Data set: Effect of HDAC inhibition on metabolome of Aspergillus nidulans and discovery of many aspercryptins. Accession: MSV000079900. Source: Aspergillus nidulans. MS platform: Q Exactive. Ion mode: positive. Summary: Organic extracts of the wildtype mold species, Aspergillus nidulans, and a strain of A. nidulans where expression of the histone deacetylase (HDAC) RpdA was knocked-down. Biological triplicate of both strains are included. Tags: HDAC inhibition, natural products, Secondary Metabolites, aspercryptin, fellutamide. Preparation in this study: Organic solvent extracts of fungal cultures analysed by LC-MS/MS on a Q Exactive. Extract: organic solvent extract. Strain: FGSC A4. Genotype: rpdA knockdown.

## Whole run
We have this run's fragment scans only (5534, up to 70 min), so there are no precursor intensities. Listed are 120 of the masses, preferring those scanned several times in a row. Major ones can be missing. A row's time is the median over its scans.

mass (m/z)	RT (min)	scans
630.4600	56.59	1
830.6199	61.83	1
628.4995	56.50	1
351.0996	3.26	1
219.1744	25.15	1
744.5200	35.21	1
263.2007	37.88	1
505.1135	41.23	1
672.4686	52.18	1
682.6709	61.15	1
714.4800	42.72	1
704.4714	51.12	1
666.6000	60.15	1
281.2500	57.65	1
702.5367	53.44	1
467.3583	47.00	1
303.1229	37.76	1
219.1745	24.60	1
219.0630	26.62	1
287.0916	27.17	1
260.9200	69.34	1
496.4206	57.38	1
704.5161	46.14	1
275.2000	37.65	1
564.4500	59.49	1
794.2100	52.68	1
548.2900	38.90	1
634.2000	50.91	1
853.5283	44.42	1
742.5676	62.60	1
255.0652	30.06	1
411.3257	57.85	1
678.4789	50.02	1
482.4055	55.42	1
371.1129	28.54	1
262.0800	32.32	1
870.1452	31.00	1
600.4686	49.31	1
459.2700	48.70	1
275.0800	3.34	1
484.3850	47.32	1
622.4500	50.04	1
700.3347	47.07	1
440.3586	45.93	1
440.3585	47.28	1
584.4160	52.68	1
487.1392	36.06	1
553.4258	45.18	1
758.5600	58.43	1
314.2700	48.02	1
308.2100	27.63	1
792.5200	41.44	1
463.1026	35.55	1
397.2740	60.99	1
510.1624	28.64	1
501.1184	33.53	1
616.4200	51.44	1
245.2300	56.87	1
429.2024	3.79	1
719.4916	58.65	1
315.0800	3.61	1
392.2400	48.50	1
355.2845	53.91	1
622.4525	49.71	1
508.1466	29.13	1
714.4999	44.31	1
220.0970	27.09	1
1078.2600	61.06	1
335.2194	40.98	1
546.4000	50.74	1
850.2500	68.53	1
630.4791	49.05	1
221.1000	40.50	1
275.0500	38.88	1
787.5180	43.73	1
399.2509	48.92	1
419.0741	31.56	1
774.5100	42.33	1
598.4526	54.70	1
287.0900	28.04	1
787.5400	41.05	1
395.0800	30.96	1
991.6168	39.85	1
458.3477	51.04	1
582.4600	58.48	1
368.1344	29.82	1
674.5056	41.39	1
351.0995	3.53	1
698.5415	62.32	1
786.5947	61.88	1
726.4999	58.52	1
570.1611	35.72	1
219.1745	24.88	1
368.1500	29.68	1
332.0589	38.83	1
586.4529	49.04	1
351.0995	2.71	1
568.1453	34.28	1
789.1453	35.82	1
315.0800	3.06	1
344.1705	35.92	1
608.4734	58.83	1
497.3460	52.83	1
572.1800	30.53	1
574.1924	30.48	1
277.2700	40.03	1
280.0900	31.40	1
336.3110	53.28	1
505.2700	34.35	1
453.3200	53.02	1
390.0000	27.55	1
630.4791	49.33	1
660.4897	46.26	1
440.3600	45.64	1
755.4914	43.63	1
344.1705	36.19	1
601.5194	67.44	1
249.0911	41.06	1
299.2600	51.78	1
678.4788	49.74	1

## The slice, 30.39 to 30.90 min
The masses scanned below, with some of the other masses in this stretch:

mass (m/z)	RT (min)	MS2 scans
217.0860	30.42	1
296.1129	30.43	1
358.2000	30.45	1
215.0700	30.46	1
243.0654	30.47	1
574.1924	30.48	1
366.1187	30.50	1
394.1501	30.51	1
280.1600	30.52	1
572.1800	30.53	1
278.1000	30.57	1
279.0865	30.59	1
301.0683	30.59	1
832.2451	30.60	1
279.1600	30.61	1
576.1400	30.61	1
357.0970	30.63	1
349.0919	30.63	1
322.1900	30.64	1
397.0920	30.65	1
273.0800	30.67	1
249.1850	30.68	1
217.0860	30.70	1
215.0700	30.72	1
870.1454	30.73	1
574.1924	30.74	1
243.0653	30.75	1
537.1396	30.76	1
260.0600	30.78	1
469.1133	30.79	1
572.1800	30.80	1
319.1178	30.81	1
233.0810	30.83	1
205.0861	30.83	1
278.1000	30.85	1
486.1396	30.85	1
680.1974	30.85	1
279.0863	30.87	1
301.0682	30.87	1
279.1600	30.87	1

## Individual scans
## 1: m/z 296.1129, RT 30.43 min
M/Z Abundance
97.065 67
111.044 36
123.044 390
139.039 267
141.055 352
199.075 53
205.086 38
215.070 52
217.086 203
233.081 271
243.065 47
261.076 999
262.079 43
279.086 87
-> The ion is C14H18NO6+.
Fragment ions:
  97.065: C6H9O+
  123.044: C7H7O2+
  139.039: C7H7O3+
  141.055: C7H9O3+
  199.075: C13H11O2+
  215.070: C13H11O3+
  217.086: C13H13O3+ (loss of CH5NO3)
  233.081: C13H13O4+ (loss of CH5NO2)
  243.065: C14H11O4+ (loss of 2 H2O + NH3)
  261.076: C14H13O5+ (loss of H2O + NH3)
  279.086: C14H15O6+ (loss of NH3)

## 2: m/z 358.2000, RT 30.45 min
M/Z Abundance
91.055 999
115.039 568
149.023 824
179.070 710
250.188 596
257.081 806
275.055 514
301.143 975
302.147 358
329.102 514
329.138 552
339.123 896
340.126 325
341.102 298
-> Ion formula probably C21H28NO4+. A better scan would help confirm this.

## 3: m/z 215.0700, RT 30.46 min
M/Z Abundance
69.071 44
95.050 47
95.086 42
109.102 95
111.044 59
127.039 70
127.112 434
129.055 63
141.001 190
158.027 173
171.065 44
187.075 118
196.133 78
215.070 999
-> Ion formula probably C13H11O3+. Another ion of the same compound would help confirm this.

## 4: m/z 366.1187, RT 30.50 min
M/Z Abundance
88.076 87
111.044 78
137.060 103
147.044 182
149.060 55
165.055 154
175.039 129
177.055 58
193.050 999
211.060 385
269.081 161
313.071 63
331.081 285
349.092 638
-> The ion is best explained as C17H20NO8+.
Fragment ions:
  111.044: C6H7O2+
  137.060: C8H9O2+
  147.044: C9H7O2+
  149.060: C9H9O2+
  165.055: C9H9O3+
  175.039: C10H7O3+
  177.055: C10H9O3+
  193.050: C10H9O4+
  211.060: C10H11O5+
  269.081: C16H13O4+
  313.071: C17H13O6+ (loss of 2 H2O + NH3)
  331.081: C17H15O7+ (loss of H2O + NH3)
  349.092: C17H17O8+ (loss of NH3)

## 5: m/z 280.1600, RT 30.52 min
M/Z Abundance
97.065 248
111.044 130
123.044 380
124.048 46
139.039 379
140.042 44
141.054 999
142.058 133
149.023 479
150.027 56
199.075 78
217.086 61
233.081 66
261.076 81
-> Unassigned.

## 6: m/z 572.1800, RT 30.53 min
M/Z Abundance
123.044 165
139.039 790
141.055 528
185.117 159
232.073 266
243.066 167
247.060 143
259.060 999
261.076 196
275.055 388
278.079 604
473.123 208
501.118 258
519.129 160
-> Small ions: 123.044 C7H7O2+. Formula candidates: C28H31ClN3O8+ 0.10.

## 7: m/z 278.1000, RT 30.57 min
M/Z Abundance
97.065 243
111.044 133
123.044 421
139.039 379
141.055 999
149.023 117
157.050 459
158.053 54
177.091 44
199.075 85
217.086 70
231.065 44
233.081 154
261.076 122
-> Small ions: 123.044 C7H7O2+, 111.044 C6H7O2+, 97.065 C6H9O+. Formula candidates: C12H17NNaO5+ 0.12.

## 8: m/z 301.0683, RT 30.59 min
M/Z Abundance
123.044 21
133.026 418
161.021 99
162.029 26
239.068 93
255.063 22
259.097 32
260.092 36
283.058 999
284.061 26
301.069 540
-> Likely formula C14H14O6 ([M+Na]+, ion C14H14NaO6+).
Fragment ions:
  133.026: C6H6NaO2+
  161.021: C7H6NaO3+
  239.068: C13H12NaO3+ (loss of CH2O3)
  283.058: C14H12NaO5+ (loss of H2O)
  301.069: C14H14NaO6+ (precursor)

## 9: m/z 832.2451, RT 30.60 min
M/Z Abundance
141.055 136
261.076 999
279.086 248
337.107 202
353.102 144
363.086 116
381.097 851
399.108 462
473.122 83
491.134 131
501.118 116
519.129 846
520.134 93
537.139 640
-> Unknown.

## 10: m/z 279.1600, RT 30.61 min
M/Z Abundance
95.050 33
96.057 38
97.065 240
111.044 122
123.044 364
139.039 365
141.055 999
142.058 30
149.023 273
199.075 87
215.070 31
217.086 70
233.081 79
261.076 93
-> Likely formula C16H22O4 ([M+H]+, ion C16H23O4+).
Possible structures for C16H22O4 [M+H]+ (probability):
  Dibutyl terephthalate, CCCCOC(=O)c1ccc(C(=O)OCCCC)cc1, p=0.10
  dibutyl benzene-1,3-dicarboxylate, CCCCOC(=O)c1cccc(C(=O)OCCCC)c1, p=0.04
  other, p=0.86
Fragment ions:
  97.065: C6H9O+
  111.044: C6H7O2+
  123.044: C7H7O2+
  139.039: C7H7O3+
  141.055: C7H9O3+
  149.023: C8H5O3+
  199.075: C13H11O2+
  217.086: C13H13O3+

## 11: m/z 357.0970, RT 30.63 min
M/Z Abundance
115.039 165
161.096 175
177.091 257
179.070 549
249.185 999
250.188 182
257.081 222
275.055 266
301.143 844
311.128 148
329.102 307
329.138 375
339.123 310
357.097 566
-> Likely formula C19H16O7 ([M+H]+, ion C19H17O7+). Some main peaks are unassigned, so the spectrum may be mixed.

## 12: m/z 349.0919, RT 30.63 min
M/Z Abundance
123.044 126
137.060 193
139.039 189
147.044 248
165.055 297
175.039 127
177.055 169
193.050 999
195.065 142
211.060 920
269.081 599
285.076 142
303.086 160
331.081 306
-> Likely formula C17H16O8 ([M+H]+, ion C17H17O8+).
Fragment ions:
  123.044: C7H7O2+
  137.060: C8H9O2+
  139.039: C7H7O3+
  147.044: C9H7O2+
  165.055: C9H9O3+
  175.039: C10H7O3+
  177.055: C10H9O3+
  193.050: C10H9O4+
  195.065: C10H11O4+
  211.060: C10H11O5+
  269.081: C16H13O4+ (loss of CH4O4)
  285.076: C16H13O5+ (loss of CH2O2 + H2O)
  303.086: C16H15O6+ (loss of CH2O2)
  331.081: C17H15O7+ (loss of H2O)

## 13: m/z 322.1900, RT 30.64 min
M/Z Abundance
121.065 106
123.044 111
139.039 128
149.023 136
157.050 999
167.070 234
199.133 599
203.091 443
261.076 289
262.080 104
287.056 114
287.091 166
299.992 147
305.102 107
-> Small ions: 121.065 C8H9O+.

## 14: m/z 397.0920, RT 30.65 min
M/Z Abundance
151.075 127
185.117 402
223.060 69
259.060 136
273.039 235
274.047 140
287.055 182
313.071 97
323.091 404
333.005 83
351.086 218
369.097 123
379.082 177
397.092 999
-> The ion is C21H17O8+.
Fragment ions:
  151.075: C9H11O2+
  223.060: C11H11O5+
  259.060: C14H11O5+
  273.039: C14H9O6+
  274.047: C14H10O6+•
  287.055: C15H11O6+
  313.071: C17H13O6+ (loss of C4H4O2)
  323.091: C19H15O5+ (loss of C2H2O3)
  351.086: C20H15O6+ (loss of CH2O2)
  369.097: C20H17O7+ (loss of CO)
  379.082: C21H15O7+ (loss of H2O)
  397.092: C21H17O8+ (precursor)

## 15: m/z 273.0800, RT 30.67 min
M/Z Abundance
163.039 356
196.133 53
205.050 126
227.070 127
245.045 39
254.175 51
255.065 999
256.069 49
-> Probably not a sample metabolite as such: calcium adduct ion, CaC14H17O3+.

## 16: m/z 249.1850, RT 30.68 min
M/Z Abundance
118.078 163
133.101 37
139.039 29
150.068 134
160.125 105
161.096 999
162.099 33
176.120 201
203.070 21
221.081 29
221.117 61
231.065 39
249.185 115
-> Likely formula C16H24O2 ([M+H]+, ion C16H25O2+).
Fragment ions:
  118.078: C9H10+•
  150.068: C9H10O2+•
  160.125: C12H16+•
  161.096: C11H13O+ (loss of C5H12O)
  176.120: C12H16O+•
  249.185: C16H25O2+ (precursor)

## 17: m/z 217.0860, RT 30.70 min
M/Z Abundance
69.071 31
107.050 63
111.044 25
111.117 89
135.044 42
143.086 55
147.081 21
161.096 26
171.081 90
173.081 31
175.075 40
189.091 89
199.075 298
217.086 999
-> The ion is C13H13O3+.
Fragment ions:
  69.071: C5H9+
  107.050: C7H7O+
  111.044: C6H7O2+
  135.044: C8H7O2+ (loss of C5H6O)
  143.086: C11H11+ (loss of C2H2O3)
  147.081: C10H11O+ (loss of C3H2O2)
  161.096: C11H13O+ (loss of C2O2)
  171.081: C12H11O+ (loss of CH2O2)
  175.075: C11H11O2+ (loss of C2H2O)
  189.091: C12H13O2+ (loss of CO)
  199.075: C13H11O2+ (loss of H2O)
  217.086: C13H13O3+ (precursor)

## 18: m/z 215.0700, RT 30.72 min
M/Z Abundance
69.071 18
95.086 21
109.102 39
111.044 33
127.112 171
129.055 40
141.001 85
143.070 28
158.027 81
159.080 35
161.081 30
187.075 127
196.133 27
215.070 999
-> Ion formula probably C13H11O3+. Another ion of the same compound would help confirm this.

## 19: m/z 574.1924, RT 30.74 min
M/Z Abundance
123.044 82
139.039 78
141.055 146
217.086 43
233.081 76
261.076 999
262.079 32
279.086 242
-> Formula candidates: C28H32NO12+ 0.85. Assuming C28H32NO12+: fragments: 279.086 C14H15O6+, 261.076 C14H13O5+, 233.081 C13H13O4+, 217.086 C13H13O3+, 141.055 C7H9O3+, 139.039 C7H7O3+, 123.044 C7H7O2+.

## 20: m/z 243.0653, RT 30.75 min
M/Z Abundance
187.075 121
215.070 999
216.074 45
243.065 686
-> The ion is C14H11O4+.
Fragment ions:
  187.075: C12H11O2+ (loss of C2O2)
  215.070: C13H11O3+ (loss of CO)
  243.065: C14H11O4+ (precursor)

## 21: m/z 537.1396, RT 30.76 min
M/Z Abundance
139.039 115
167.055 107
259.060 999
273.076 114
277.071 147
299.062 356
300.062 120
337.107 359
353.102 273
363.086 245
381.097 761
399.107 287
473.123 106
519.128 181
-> Likely formula C28H24O11 ([M+H]+, ion C28H25O11+).
Fragment ions:
  139.039: C7H7O3+
  167.055: C5H11O6+
  259.060: C14H11O5+
  273.076: C15H13O5+
  277.071: C14H13O6+
  299.062: C9H15O11+
  337.107: C20H17O5+
  353.102: C20H17O6+
  363.086: C21H15O6+
  381.097: C21H17O7+
  399.107: C21H19O8+
  473.123: C27H21O8+ (loss of CH2O2 + H2O)
  519.128: C28H23O10+ (loss of H2O)

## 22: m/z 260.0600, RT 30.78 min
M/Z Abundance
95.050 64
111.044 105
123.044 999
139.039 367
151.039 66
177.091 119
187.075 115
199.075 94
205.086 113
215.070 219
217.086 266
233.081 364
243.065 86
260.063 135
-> Small ions: 111.044 C6H7O2+, 95.050 C6H7O+.

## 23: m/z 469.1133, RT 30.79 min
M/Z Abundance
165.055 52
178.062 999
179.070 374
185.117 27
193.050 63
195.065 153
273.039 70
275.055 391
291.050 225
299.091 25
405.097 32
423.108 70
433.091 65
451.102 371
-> The ion is C24H21O10+.
Fragment ions:
  165.055: C9H9O3+
  178.062: C10H10O3+•
  179.070: C10H11O3+
  193.050: C10H9O4+
  195.065: C10H11O4+
  273.039: C14H9O6+
  275.055: C14H11O6+
  291.050: C14H11O7+
  423.108: C23H19O8+ (loss of CH2O2)
  451.102: C24H19O9+ (loss of H2O)

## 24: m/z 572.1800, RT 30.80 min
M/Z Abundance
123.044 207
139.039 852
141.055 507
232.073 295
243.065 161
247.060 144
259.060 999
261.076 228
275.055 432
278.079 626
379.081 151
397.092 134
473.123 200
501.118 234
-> Small ions: 123.044 C7H7O2+. Formula candidates: C28H31ClN3O8+ 0.10.

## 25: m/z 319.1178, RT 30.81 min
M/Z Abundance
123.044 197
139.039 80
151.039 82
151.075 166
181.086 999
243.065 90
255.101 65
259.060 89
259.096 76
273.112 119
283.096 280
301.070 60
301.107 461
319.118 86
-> Likely formula C17H18O6 ([M+H]+, ion C17H19O6+).
Possible structures for C17H18O6 [M+H]+ (probability):
  Versispiroketal A, CC1=CC(=O)C2(O)CC(C)(O)C1C21Oc2cc(C)cc(O)c2O1, p=0.41
  other, p=0.59
Fragment ions:
  123.044: C7H7O2+
  139.039: C7H7O3+
  151.039: C8H7O3+
  151.075: C9H11O2+
  181.086: C10H13O3+
  243.065: C14H11O4+ (loss of C3H8O2)
  255.101: C16H15O3+ (loss of CH2O2 + H2O)
  259.060: C14H11O5+ (loss of C3H8O)
  259.096: C15H15O4+ (loss of C2H4O2)
  273.112: C16H17O4+ (loss of CH2O2)
  283.096: C17H15O4+ (loss of 2 H2O)
  301.107: C17H17O5+ (loss of H2O)
  319.118: C17H19O6+ (precursor)

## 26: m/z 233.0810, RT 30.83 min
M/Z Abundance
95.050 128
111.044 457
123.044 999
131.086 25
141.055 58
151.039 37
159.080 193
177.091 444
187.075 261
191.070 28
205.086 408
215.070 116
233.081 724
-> The ion is C13H13O4+.
Fragment ions:
  95.050: C6H7O+
  111.044: C6H7O2+
  123.044: C7H7O2+
  141.055: C7H9O3+ (loss of C6H4O)
  159.080: C11H11O+ (loss of C2H2O3)
  177.091: C11H13O2+ (loss of C2O2)
  187.075: C12H11O2+ (loss of CH2O2)
  205.086: C12H13O3+ (loss of CO)
  215.070: C13H11O3+ (loss of H2O)
  233.081: C13H13O4+ (precursor)

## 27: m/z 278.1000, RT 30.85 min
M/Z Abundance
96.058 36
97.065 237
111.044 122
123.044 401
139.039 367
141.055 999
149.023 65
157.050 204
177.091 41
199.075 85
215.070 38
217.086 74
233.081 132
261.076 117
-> Small ions: 123.044 C7H7O2+, 111.044 C6H7O2+, 97.065 C6H9O+. Formula candidates: C12H17NNaO5+ 0.12.

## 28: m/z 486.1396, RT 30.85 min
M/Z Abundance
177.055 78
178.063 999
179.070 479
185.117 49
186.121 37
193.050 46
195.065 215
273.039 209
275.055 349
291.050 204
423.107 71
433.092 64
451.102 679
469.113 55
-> Likely formula C24H20O10 ([M+NH4]+, ion C24H24NO10+). Class: Benzodioxanes.
Fragment ions:
  177.055: C10H9O3+
  178.063: C10H10O3+•
  179.070: C10H11O3+
  185.117: C10H17O3+
  193.050: C10H9O4+
  195.065: C10H11O4+
  273.039: C14H9O6+
  275.055: C14H11O6+
  291.050: C14H11O7+
  423.107: C23H19O8+ (loss of CH5NO2)
  433.092: C24H17O8+ (loss of 2 H2O + NH3)
  451.102: C24H19O9+ (loss of H2O + NH3)
  469.113: C24H21O10+ (loss of NH3)

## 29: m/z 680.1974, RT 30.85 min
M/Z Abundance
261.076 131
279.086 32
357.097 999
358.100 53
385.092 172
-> Likely formula C34H30O14 ([M+NH4]+, ion C34H34NO14+).
Fragment ions:
  261.076: C14H13O5+
  357.097: C19H17O7+
  385.092: C20H17O8+

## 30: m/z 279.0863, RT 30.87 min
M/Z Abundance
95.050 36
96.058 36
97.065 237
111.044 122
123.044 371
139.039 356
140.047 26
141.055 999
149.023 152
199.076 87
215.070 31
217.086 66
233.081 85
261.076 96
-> Likely formula C14H14O6 ([M+H]+, ion C14H15O6+).
Fragment ions:
  97.065: C6H9O+
  111.044: C6H7O2+
  123.044: C7H7O2+
  139.039: C7H7O3+
  141.055: C7H9O3+
  149.023: C8H5O3+
  199.076: C13H11O2+ (loss of CH4O4)
  217.086: C13H13O3+ (loss of CH2O3)
  233.081: C13H13O4+ (loss of CH2O2)
  261.076: C14H13O5+ (loss of H2O)

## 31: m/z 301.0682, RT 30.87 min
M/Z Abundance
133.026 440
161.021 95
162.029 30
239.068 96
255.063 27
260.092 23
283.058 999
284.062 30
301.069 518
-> Likely formula C14H14O6 ([M+Na]+, ion C14H14NaO6+).
Fragment ions:
  133.026: C6H6NaO2+
  161.021: C7H6NaO3+
  239.068: C13H12NaO3+ (loss of CH2O3)
  283.058: C14H12NaO5+ (loss of H2O)
  301.069: C14H14NaO6+ (precursor)

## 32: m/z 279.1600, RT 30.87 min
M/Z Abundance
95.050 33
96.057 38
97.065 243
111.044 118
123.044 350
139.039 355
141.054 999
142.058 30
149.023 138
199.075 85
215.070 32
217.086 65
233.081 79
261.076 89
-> Likely formula C16H22O4 ([M+H]+, ion C16H23O4+).
Possible structures for C16H22O4 [M+H]+ (probability):
  Dibutyl terephthalate, CCCCOC(=O)c1ccc(C(=O)OCCCC)cc1, p=0.10
  dibutyl benzene-1,3-dicarboxylate, CCCCOC(=O)c1cccc(C(=O)OCCCC)c1, p=0.04
  other, p=0.86
Fragment ions:
  97.065: C6H9O+
  111.044: C6H7O2+
  123.044: C7H7O2+
  139.039: C7H7O3+
  141.054: C7H9O3+
  149.023: C8H5O3+
  199.075: C13H11O2+
  217.086: C13H13O3+

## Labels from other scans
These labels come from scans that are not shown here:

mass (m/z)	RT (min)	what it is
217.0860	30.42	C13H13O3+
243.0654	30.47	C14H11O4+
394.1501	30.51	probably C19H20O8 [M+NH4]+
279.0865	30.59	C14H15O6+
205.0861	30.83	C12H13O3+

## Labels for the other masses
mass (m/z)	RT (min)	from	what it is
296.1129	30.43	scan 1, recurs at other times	C14H18NO6+ (perhaps background, or a peak's tail)
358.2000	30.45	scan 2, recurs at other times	tentatively C21H28NO4+ (perhaps background, or a peak's tail)
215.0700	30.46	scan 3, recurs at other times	tentatively C13H11O3+ (perhaps background, or a peak's tail)
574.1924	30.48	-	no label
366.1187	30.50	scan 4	C17H20NO8+
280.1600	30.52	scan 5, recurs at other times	no label (perhaps background, or a peak's tail)
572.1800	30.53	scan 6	no label
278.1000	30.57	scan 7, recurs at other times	no label (perhaps background, or a peak's tail)
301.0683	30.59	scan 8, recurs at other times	probably C14H14O6 [M+Na]+ (perhaps background, or a peak's tail)
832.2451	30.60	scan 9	no label
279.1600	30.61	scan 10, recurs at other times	probably C16H22O4 [M+H]+ (perhaps background, or a peak's tail)
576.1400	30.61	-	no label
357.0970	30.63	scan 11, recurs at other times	probably C19H16O7 [M+H]+ (the spectrum may be mixed) (perhaps background, or a peak's tail)
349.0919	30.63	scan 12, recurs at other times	probably C17H16O8 [M+H]+ (perhaps background, or a peak's tail)
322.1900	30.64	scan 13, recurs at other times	no label (perhaps background, or a peak's tail)
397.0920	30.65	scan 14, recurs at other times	C21H17O8+ (perhaps background, or a peak's tail)
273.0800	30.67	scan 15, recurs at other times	probably a calcium adduct ion (perhaps background, or a peak's tail)
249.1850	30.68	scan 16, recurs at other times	probably C16H24O2 [M+H]+ (perhaps background, or a peak's tail)
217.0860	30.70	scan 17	C13H13O3+
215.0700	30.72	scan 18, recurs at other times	tentatively C13H11O3+ (perhaps background, or a peak's tail)
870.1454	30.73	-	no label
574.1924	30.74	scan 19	no label
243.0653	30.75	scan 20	C14H11O4+
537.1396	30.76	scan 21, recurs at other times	probably C28H24O11 [M+H]+ (perhaps background, or a peak's tail)
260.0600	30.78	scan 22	no label
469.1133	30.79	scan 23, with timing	probably [M+H]+ of the molecule that gives 486.1396 (C24H20O10)
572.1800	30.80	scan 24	no label
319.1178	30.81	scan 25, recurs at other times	probably C17H18O6 [M+H]+ (perhaps background, or a peak's tail)
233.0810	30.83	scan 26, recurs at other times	C13H13O4+ (perhaps background, or a peak's tail)
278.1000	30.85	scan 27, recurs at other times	no label (perhaps background, or a peak's tail)
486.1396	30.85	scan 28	probably C24H20O10 [M+NH4]+
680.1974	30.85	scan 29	probably C34H30O14 [M+NH4]+
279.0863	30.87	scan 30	probably C14H14O6 [M+H]+
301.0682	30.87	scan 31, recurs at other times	probably C14H14O6 [M+Na]+ (perhaps background, or a peak's tail)
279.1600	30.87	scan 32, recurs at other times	probably C16H22O4 [M+H]+ (perhaps background, or a peak's tail)

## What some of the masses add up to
- At 30.85 min, 2 masses probably come from one molecule, C24H20O10: 486.1396 [M+NH4]+ and 469.1133 [M+H]+.